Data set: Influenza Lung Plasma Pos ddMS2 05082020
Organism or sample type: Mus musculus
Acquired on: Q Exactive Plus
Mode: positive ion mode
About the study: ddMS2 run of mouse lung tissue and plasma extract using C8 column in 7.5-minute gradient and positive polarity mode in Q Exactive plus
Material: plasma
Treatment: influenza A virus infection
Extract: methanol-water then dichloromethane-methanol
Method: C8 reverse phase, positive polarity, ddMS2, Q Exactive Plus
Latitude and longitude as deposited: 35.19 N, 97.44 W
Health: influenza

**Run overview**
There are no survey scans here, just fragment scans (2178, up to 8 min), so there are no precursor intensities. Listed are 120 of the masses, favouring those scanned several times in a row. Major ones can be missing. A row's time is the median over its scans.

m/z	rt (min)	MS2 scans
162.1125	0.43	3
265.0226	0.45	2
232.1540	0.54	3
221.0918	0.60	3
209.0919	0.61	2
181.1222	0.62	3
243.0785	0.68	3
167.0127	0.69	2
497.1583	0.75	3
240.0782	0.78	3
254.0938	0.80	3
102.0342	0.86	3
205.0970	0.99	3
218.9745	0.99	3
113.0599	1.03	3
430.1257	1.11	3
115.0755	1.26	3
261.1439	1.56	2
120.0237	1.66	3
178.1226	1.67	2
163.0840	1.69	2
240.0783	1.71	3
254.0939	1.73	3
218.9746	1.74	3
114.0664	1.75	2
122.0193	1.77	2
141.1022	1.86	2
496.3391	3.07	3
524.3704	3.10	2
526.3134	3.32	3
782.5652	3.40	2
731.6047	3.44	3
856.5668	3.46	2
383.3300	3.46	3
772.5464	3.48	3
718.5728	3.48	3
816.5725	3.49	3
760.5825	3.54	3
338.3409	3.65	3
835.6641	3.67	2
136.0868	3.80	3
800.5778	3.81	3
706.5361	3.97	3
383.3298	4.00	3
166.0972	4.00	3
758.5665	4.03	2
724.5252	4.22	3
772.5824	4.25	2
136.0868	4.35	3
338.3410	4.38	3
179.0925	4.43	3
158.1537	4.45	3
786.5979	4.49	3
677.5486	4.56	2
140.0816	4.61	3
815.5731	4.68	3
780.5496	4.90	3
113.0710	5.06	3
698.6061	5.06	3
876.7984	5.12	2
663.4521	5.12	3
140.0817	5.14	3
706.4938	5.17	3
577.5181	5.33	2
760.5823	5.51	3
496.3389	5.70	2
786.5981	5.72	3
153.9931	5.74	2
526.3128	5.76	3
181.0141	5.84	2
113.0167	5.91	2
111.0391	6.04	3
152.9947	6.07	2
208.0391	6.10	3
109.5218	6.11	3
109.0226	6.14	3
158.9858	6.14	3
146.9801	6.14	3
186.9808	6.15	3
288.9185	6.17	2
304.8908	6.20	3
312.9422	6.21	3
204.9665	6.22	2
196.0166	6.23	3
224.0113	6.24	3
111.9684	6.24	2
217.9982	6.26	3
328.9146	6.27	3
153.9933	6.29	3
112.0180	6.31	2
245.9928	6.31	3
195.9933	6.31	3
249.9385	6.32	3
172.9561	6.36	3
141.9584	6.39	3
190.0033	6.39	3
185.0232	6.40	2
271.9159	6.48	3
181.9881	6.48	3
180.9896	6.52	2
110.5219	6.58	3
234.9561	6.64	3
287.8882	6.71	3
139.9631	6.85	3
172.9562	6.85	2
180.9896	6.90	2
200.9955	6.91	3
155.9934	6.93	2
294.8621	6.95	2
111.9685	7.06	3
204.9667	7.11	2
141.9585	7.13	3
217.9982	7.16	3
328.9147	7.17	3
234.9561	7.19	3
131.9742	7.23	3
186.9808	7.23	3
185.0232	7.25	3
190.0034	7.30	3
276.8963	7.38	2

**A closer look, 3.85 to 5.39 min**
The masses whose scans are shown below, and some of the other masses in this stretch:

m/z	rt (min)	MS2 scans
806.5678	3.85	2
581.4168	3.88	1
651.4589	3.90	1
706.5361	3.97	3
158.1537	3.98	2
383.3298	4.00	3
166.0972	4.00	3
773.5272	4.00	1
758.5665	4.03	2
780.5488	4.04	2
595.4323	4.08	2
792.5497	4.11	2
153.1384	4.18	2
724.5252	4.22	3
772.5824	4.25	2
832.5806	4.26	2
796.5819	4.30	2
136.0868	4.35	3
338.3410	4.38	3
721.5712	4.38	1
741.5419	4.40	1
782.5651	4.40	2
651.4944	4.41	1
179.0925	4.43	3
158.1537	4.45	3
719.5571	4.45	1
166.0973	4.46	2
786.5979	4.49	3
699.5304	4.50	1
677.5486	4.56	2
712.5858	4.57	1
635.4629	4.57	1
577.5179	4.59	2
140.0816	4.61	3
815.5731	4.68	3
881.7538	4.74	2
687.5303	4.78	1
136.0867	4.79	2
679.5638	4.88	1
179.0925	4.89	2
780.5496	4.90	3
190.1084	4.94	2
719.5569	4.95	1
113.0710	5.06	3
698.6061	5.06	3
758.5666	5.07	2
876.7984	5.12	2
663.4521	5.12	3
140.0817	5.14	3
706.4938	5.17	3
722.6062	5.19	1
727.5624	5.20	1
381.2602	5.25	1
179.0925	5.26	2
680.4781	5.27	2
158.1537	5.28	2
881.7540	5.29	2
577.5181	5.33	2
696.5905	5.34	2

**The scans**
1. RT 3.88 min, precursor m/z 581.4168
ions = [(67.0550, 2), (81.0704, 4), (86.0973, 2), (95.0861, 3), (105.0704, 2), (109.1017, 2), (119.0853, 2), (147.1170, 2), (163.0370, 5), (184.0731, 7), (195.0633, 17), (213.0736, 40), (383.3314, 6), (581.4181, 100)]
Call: Low-mass fragments fit 109.1017 C8H13+, 95.0861 C7H11+, 81.0704 C6H9+, 67.0550 C5H7+. Formula candidates: C35H58NaO5+ 0.12.

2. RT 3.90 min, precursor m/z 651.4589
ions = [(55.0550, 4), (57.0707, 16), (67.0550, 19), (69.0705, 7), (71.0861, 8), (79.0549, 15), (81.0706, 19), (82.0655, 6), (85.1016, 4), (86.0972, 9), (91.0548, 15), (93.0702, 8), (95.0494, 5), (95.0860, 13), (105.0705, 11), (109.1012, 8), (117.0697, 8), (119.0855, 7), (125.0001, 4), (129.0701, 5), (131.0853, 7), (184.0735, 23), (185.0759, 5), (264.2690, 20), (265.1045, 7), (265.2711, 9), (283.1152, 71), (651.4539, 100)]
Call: Low-mass fragments fit 129.0701 C10H9+, 119.0855 C9H11+, 117.0697 C9H9+, 109.1012 C8H13+, 105.0705 C8H9+, 95.0860 C7H11+, 95.0494 C6H7O+, 93.0702 C7H9+, 91.0548 C7H7+, 86.0972 C5H12N+, 85.1016 C6H13+, 82.0655 C5H8N+, 81.0706 C6H9+, 79.0549 C6H7+, 71.0861 C5H11+, 69.0705 C5H9+, 67.0550 C5H7+, 57.0707 C4H9+, 55.0550 C4H7+.

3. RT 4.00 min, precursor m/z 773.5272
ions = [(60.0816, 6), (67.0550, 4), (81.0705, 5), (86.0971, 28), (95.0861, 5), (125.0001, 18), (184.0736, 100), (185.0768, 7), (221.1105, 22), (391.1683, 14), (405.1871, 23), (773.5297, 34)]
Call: Low-mass fragments fit 86.0971 C5H12N+, 60.0816 C3H10N+.

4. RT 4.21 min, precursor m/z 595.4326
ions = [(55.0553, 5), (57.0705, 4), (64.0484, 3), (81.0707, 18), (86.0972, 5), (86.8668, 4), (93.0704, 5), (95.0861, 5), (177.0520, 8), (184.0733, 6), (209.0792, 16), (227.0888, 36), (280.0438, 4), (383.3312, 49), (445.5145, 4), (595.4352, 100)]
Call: Low-mass fragments fit 95.0861 C7H11+, 93.0704 C7H9+, 86.0972 C5H12N+, 81.0707 C6H9+, 57.0705 C4H9+.

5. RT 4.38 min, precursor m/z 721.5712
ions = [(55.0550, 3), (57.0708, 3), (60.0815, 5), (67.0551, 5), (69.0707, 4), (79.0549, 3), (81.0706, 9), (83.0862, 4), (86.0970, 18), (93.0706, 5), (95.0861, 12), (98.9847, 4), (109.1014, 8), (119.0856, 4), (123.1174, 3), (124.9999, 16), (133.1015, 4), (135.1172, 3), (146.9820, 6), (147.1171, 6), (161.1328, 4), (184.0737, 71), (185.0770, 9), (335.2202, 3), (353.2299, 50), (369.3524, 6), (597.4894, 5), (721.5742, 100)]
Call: Low-mass fragments fit 161.1328 C12H17+, 147.1171 C11H15+, 133.1015 C10H13+, 119.0856 C9H11+, 109.1014 C8H13+, 95.0861 C7H11+, 93.0706 C7H9+, 86.0970 C5H12N+, 83.0862 C6H11+, 81.0706 C6H9+, 69.0707 C5H9+, 67.0551 C5H7+, 60.0815 C3H10N+.

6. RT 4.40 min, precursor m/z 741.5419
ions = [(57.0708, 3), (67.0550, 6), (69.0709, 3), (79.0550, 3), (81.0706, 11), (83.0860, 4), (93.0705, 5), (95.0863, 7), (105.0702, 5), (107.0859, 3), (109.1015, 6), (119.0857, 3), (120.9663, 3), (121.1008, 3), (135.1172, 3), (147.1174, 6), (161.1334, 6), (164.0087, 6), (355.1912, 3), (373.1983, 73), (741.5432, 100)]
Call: Ion formula probably C42H78O8P+. This ion alone may not settle the call.

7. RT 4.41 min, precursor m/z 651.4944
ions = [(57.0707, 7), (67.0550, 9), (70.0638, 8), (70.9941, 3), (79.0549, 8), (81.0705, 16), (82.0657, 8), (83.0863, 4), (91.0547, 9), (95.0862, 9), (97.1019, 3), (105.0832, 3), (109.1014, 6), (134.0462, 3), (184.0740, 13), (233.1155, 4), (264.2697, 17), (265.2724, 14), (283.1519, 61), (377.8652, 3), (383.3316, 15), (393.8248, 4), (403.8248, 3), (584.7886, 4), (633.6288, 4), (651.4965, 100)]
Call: Low-mass fragments fit 109.1014 C8H13+, 97.1019 C7H13+, 95.0862 C7H11+, 91.0547 C7H7+, 83.0863 C6H11+, 82.0657 C5H8N+, 81.0705 C6H9+, 79.0549 C6H7+, 67.0550 C5H7+, 57.0707 C4H9+. Formula candidates: C37H67N2O7+ 0.19.

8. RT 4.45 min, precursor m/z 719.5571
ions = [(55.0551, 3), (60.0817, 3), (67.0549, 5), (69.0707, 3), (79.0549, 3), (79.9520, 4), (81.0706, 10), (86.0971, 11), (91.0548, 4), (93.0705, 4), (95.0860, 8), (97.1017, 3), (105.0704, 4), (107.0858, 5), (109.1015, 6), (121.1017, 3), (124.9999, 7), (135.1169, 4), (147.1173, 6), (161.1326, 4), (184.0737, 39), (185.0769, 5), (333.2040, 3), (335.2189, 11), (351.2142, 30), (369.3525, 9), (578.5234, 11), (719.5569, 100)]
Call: Low-mass fragments fit 161.1326 C12H17+, 147.1173 C11H15+, 135.1169 C10H15+, 121.1017 C9H13+, 109.1015 C8H13+, 107.0858 C8H11+, 105.0704 C8H9+, 97.1017 C7H13+, 95.0860 C7H11+, 93.0705 C7H9+, 91.0548 C7H7+, 86.0971 C5H12N+, 81.0706 C6H9+, 79.0549 C6H7+, 69.0707 C5H9+, 67.0549 C5H7+, 60.0817 C3H10N+, 55.0551 C4H7+.

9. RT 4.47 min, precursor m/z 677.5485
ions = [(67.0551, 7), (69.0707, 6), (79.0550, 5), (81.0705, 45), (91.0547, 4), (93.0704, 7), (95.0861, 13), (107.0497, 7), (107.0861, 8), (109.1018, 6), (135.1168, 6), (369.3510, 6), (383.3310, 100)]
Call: Formula candidates: C45H73O4+ 0.72. The first would be C45H72O4 as [M+H]+. Under C45H73O4+: assigned ions: 383.3310 C27H43O+, 135.1168 C10H15+, 109.1018 C8H13+, 107.0861 C8H11+, 107.0497 C7H7O+, 95.0861 C7H11+, 93.0704 C7H9+, 91.0547 C7H7+, 81.0705 C6H9+, 79.0550 C6H7+, 69.0707 C5H9+, 67.0551 C5H7+.

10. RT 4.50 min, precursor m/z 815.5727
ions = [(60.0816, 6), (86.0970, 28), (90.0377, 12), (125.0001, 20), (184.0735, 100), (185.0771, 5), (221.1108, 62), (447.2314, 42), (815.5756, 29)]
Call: Low-mass fragments fit 86.0970 C5H12N+, 60.0816 C3H10N+.

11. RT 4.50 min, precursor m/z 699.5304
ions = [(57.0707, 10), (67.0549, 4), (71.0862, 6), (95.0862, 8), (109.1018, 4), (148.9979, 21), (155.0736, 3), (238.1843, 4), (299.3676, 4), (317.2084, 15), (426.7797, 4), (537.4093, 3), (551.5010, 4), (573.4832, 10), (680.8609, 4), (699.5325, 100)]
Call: Low-mass fragments fit 109.1018 C8H13+, 95.0862 C7H11+, 71.0862 C5H11+, 67.0549 C5H7+, 57.0707 C4H9+.

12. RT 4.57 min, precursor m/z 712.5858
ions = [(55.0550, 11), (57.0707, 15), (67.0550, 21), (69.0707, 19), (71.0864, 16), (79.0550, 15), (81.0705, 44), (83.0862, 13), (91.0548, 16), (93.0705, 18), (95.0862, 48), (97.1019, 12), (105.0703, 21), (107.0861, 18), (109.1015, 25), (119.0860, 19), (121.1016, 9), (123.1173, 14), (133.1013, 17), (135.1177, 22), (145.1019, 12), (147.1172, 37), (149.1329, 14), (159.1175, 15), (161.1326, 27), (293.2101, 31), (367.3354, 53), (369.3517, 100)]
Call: Ion formula probably C45H78NO5+.
Peak assignments:
- 55.0550 = C4H7+
- 57.0707 = C4H9+
- 67.0550 = C5H7+
- 69.0707 = C5H9+
- 71.0864 = C5H11+
- 79.0550 = C6H7+
- 81.0705 = C6H9+
- 83.0862 = C6H11+
- 91.0548 = C7H7+
- 93.0705 = C7H9+
- 95.0862 = C7H11+
- 97.1019 = C7H13+
- 105.0703 = C8H9+
- 107.0861 = C8H11+
- 109.1015 = C8H13+
- 119.0860 = C9H11+
- 121.1016 = C9H13+
- 123.1173 = C9H15+
- 133.1013 = C10H13+
- 135.1177 = C10H15+
- 145.1019 = C11H13+
- 147.1172 = C11H15+
- 149.1329 = C11H17+
- 159.1175 = C12H15+
- 161.1326 = C12H17+
- 369.3517 = C27H45+

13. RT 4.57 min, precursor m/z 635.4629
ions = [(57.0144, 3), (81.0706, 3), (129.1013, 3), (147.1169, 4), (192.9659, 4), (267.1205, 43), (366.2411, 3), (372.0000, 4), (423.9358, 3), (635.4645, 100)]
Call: Low-mass fragments fit 147.1169 C11H15+, 81.0706 C6H9+.

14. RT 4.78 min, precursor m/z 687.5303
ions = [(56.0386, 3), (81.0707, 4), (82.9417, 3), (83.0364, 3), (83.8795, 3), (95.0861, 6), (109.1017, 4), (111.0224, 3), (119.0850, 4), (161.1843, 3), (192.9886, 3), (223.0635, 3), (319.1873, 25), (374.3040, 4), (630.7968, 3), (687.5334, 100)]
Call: Low-mass fragments fit 109.1017 C8H13+, 95.0861 C7H11+, 81.0707 C6H9+. Formula candidates: C41H71N2O6+ 0.15.

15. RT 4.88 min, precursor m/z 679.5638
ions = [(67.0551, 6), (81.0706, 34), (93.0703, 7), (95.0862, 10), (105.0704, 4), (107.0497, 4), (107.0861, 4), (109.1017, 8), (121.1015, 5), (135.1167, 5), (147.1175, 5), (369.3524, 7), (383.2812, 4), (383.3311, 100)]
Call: Formula candidates: C45H75O4+ 0.75. The first would be C45H74O4 as [M+H]+. Under C45H75O4+: fragments: 383.3311 C27H43O+, 369.3524 C27H45+, 147.1175 C11H15+, 135.1167 C10H15+, 121.1015 C9H13+, 109.1017 C8H13+, 107.0861 C8H11+, 107.0497 C7H7O+, 105.0704 C8H9+, 95.0862 C7H11+, 93.0703 C7H9+, 81.0706 C6H9+, 67.0551 C5H7+.

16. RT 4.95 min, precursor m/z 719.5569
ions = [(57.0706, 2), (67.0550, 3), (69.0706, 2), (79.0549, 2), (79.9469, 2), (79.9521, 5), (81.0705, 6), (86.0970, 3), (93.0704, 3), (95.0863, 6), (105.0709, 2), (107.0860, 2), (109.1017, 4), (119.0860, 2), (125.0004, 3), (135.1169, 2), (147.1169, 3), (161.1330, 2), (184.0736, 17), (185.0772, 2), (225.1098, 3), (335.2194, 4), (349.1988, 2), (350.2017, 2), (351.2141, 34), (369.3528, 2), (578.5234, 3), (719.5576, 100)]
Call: Low-mass fragments fit 161.1330 C12H17+, 147.1169 C11H15+, 135.1169 C10H15+, 119.0860 C9H11+, 109.1017 C8H13+, 107.0860 C8H11+, 105.0709 C8H9+, 95.0863 C7H11+, 93.0704 C7H9+, 86.0970 C5H12N+, 81.0705 C6H9+, 79.0549 C6H7+, 69.0706 C5H9+, 67.0550 C5H7+, 57.0706 C4H9+. Formula candidates: C45H76NaO5+ 0.09.

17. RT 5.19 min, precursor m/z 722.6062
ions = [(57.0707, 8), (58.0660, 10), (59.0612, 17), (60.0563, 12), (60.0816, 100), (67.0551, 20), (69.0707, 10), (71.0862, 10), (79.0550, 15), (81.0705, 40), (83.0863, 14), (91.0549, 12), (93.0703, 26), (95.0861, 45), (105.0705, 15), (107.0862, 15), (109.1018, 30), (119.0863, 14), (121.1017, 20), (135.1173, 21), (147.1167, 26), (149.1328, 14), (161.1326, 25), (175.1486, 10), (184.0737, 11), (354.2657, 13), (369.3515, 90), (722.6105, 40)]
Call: Formula candidates: C47H80NO4+ 0.82. Under C47H80NO4+: peaks explained: 369.3515 C27H45+, 354.2657 C20H36NO4+, 175.1486 C13H19+, 161.1326 C12H17+, 149.1328 C11H17+, 147.1167 C11H15+, 135.1173 C10H15+, 121.1017 C9H13+, 119.0863 C9H11+, 109.1018 C8H13+, 107.0862 C8H11+, 105.0705 C8H9+, 95.0861 C7H11+, 93.0703 C7H9+, 91.0549 C7H7+, 83.0863 C6H11+, 81.0705 C6H9+, 79.0550 C6H7+, 71.0862 C5H11+, 69.0707 C5H9+, 67.0551 C5H7+, 57.0707 C4H9+.

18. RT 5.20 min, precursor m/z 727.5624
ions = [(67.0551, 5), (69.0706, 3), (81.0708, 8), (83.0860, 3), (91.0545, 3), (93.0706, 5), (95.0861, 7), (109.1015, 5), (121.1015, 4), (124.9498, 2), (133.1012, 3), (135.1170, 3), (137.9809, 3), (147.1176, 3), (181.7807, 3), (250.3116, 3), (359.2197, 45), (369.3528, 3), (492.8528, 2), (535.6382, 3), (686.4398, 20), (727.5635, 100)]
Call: Low-mass fragments fit 147.1176 C11H15+, 135.1170 C10H15+, 133.1012 C10H13+, 121.1015 C9H13+, 109.1015 C8H13+, 95.0861 C7H11+, 93.0706 C7H9+, 91.0545 C7H7+, 83.0860 C6H11+, 81.0708 C6H9+, 69.0706 C5H9+, 67.0551 C5H7+.

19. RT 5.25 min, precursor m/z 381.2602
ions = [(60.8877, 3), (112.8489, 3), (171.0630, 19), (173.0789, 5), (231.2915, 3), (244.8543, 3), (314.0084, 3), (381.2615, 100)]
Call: Ion formula probably C20H38NaO5+. A better scan would help confirm this.
Peak assignments:
- 171.0630 = C6H12NaO4+
- 173.0789 = C6H14NaO4+
- 381.2615 = C20H38NaO5+ (precursor)

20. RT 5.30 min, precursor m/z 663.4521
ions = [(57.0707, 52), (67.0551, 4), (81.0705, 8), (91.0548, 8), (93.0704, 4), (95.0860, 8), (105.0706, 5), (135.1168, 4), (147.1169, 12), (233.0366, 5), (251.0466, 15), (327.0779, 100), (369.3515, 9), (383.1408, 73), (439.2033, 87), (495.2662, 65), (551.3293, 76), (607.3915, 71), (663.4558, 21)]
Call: Losses from the precursor: C4H8 to 607.3915. Low-mass fragments fit 147.1169 C11H15+, 105.0706 C8H9+, 95.0860 C7H11+, 91.0548 C7H7+, 81.0705 C6H9+, 57.0707 C4H9+.

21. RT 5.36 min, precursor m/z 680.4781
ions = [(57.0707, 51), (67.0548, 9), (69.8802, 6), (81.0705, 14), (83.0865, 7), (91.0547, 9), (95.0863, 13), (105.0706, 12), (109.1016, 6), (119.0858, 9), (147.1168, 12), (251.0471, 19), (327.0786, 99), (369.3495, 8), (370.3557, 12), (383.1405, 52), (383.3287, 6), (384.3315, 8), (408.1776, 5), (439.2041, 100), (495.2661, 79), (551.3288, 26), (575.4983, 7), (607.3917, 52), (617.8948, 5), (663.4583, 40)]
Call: [M+NH4]+ of C42H63O4P; best candidate, uncertain: Tris(2,4-di-tert-butylphenyl)phosphate, CC(C)(C)c1ccc(OP(=O)(Oc2ccc(C(C)(C)C)cc2C(C)(C)C)Oc2ccc(C(C)(C)C)cc2C(C)(C)C)c(C(C)(C)C)c1. Class: Organic phosphoric acids and derivatives.
Peak assignments:
- 57.0707 = C4H9+
- 67.0548 = C5H7+
- 81.0705 = C6H9+
- 83.0865 = C6H11+
- 91.0547 = C7H7+
- 95.0863 = C7H11+
- 105.0706 = C8H9+
- 109.1016 = C8H13+
- 119.0858 = C9H11+
- 147.1168 = C11H15+
- 251.0471 = C12H12O4P+
- 327.0786 = C18H16O4P+
- 439.2041 = C26H32O4P+
- 495.2661 = C30H40O4P+
- 551.3288 = C34H48O4P+
- 607.3917 = C38H56O4P+ (C4H11N lost)
- 663.4583 = C42H64O4P+ (NH3 lost)
Candidates for C42H63O4P [M+NH4]+, with the chance of each:
- Tris(2,4-di-tert-butylphenyl)phosphate, CC(C)(C)c1ccc(OP(=O)(Oc2ccc(C(C)(C)C)cc2C(C)(C)C)Oc2ccc(C(C)(C)C)cc2C(C)(C)C)c(C(C)(C)C)c1, p=0.69
- something else, p=0.31

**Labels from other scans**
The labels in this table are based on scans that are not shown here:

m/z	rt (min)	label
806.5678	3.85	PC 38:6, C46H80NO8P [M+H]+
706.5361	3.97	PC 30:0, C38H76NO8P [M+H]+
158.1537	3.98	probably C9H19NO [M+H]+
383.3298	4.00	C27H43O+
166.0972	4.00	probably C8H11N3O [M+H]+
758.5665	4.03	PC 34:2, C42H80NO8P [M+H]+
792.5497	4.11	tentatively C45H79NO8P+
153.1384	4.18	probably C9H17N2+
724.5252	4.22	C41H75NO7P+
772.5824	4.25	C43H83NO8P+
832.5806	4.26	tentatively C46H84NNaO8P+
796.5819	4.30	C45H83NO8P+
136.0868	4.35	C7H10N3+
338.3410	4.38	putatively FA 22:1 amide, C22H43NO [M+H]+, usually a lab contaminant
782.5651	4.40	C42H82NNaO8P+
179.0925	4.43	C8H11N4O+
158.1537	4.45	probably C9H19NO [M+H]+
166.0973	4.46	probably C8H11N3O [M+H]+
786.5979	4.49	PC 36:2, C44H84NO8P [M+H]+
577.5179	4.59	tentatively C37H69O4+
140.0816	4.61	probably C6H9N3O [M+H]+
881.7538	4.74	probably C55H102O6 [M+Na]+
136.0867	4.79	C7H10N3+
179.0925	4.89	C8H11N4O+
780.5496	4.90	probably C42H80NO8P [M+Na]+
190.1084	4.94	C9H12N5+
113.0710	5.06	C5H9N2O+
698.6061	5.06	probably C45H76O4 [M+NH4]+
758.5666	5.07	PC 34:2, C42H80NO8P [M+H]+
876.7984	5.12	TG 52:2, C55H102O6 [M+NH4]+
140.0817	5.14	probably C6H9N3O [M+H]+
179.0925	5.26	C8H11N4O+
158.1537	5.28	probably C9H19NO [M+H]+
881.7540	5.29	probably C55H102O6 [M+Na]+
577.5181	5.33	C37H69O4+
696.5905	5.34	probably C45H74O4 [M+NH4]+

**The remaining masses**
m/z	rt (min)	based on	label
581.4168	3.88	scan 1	unlabelled
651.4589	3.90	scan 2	unlabelled
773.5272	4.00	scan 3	unlabelled
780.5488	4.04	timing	probably [M+Na]+ of the molecule that gives 758.5665 (PC 34:2)
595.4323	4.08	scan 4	unlabelled
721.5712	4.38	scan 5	unlabelled
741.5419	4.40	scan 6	tentatively C42H78O8P+
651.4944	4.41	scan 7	unlabelled
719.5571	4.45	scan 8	unlabelled
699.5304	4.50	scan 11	unlabelled
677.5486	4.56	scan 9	unlabelled
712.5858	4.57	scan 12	tentatively C45H78NO5+
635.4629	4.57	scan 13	unlabelled
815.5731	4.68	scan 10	unlabelled
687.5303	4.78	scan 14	unlabelled
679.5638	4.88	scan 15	unlabelled
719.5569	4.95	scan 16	unlabelled
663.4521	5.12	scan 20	unlabelled
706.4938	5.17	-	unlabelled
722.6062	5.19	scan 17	unlabelled
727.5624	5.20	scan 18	unlabelled
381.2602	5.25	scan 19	tentatively C20H38NaO5+
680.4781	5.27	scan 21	tentatively Tris(2,4-di-tert-butylphenyl)phosphate, C42H63O4P [M+NH4]+, usually a lab contaminant

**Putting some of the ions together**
- At 4.03 min, 2 masses probably come from one molecule, PC 34:2 (C42H80NO8P): 758.5665 [M+H]+ and 780.5488 [M+Na]+.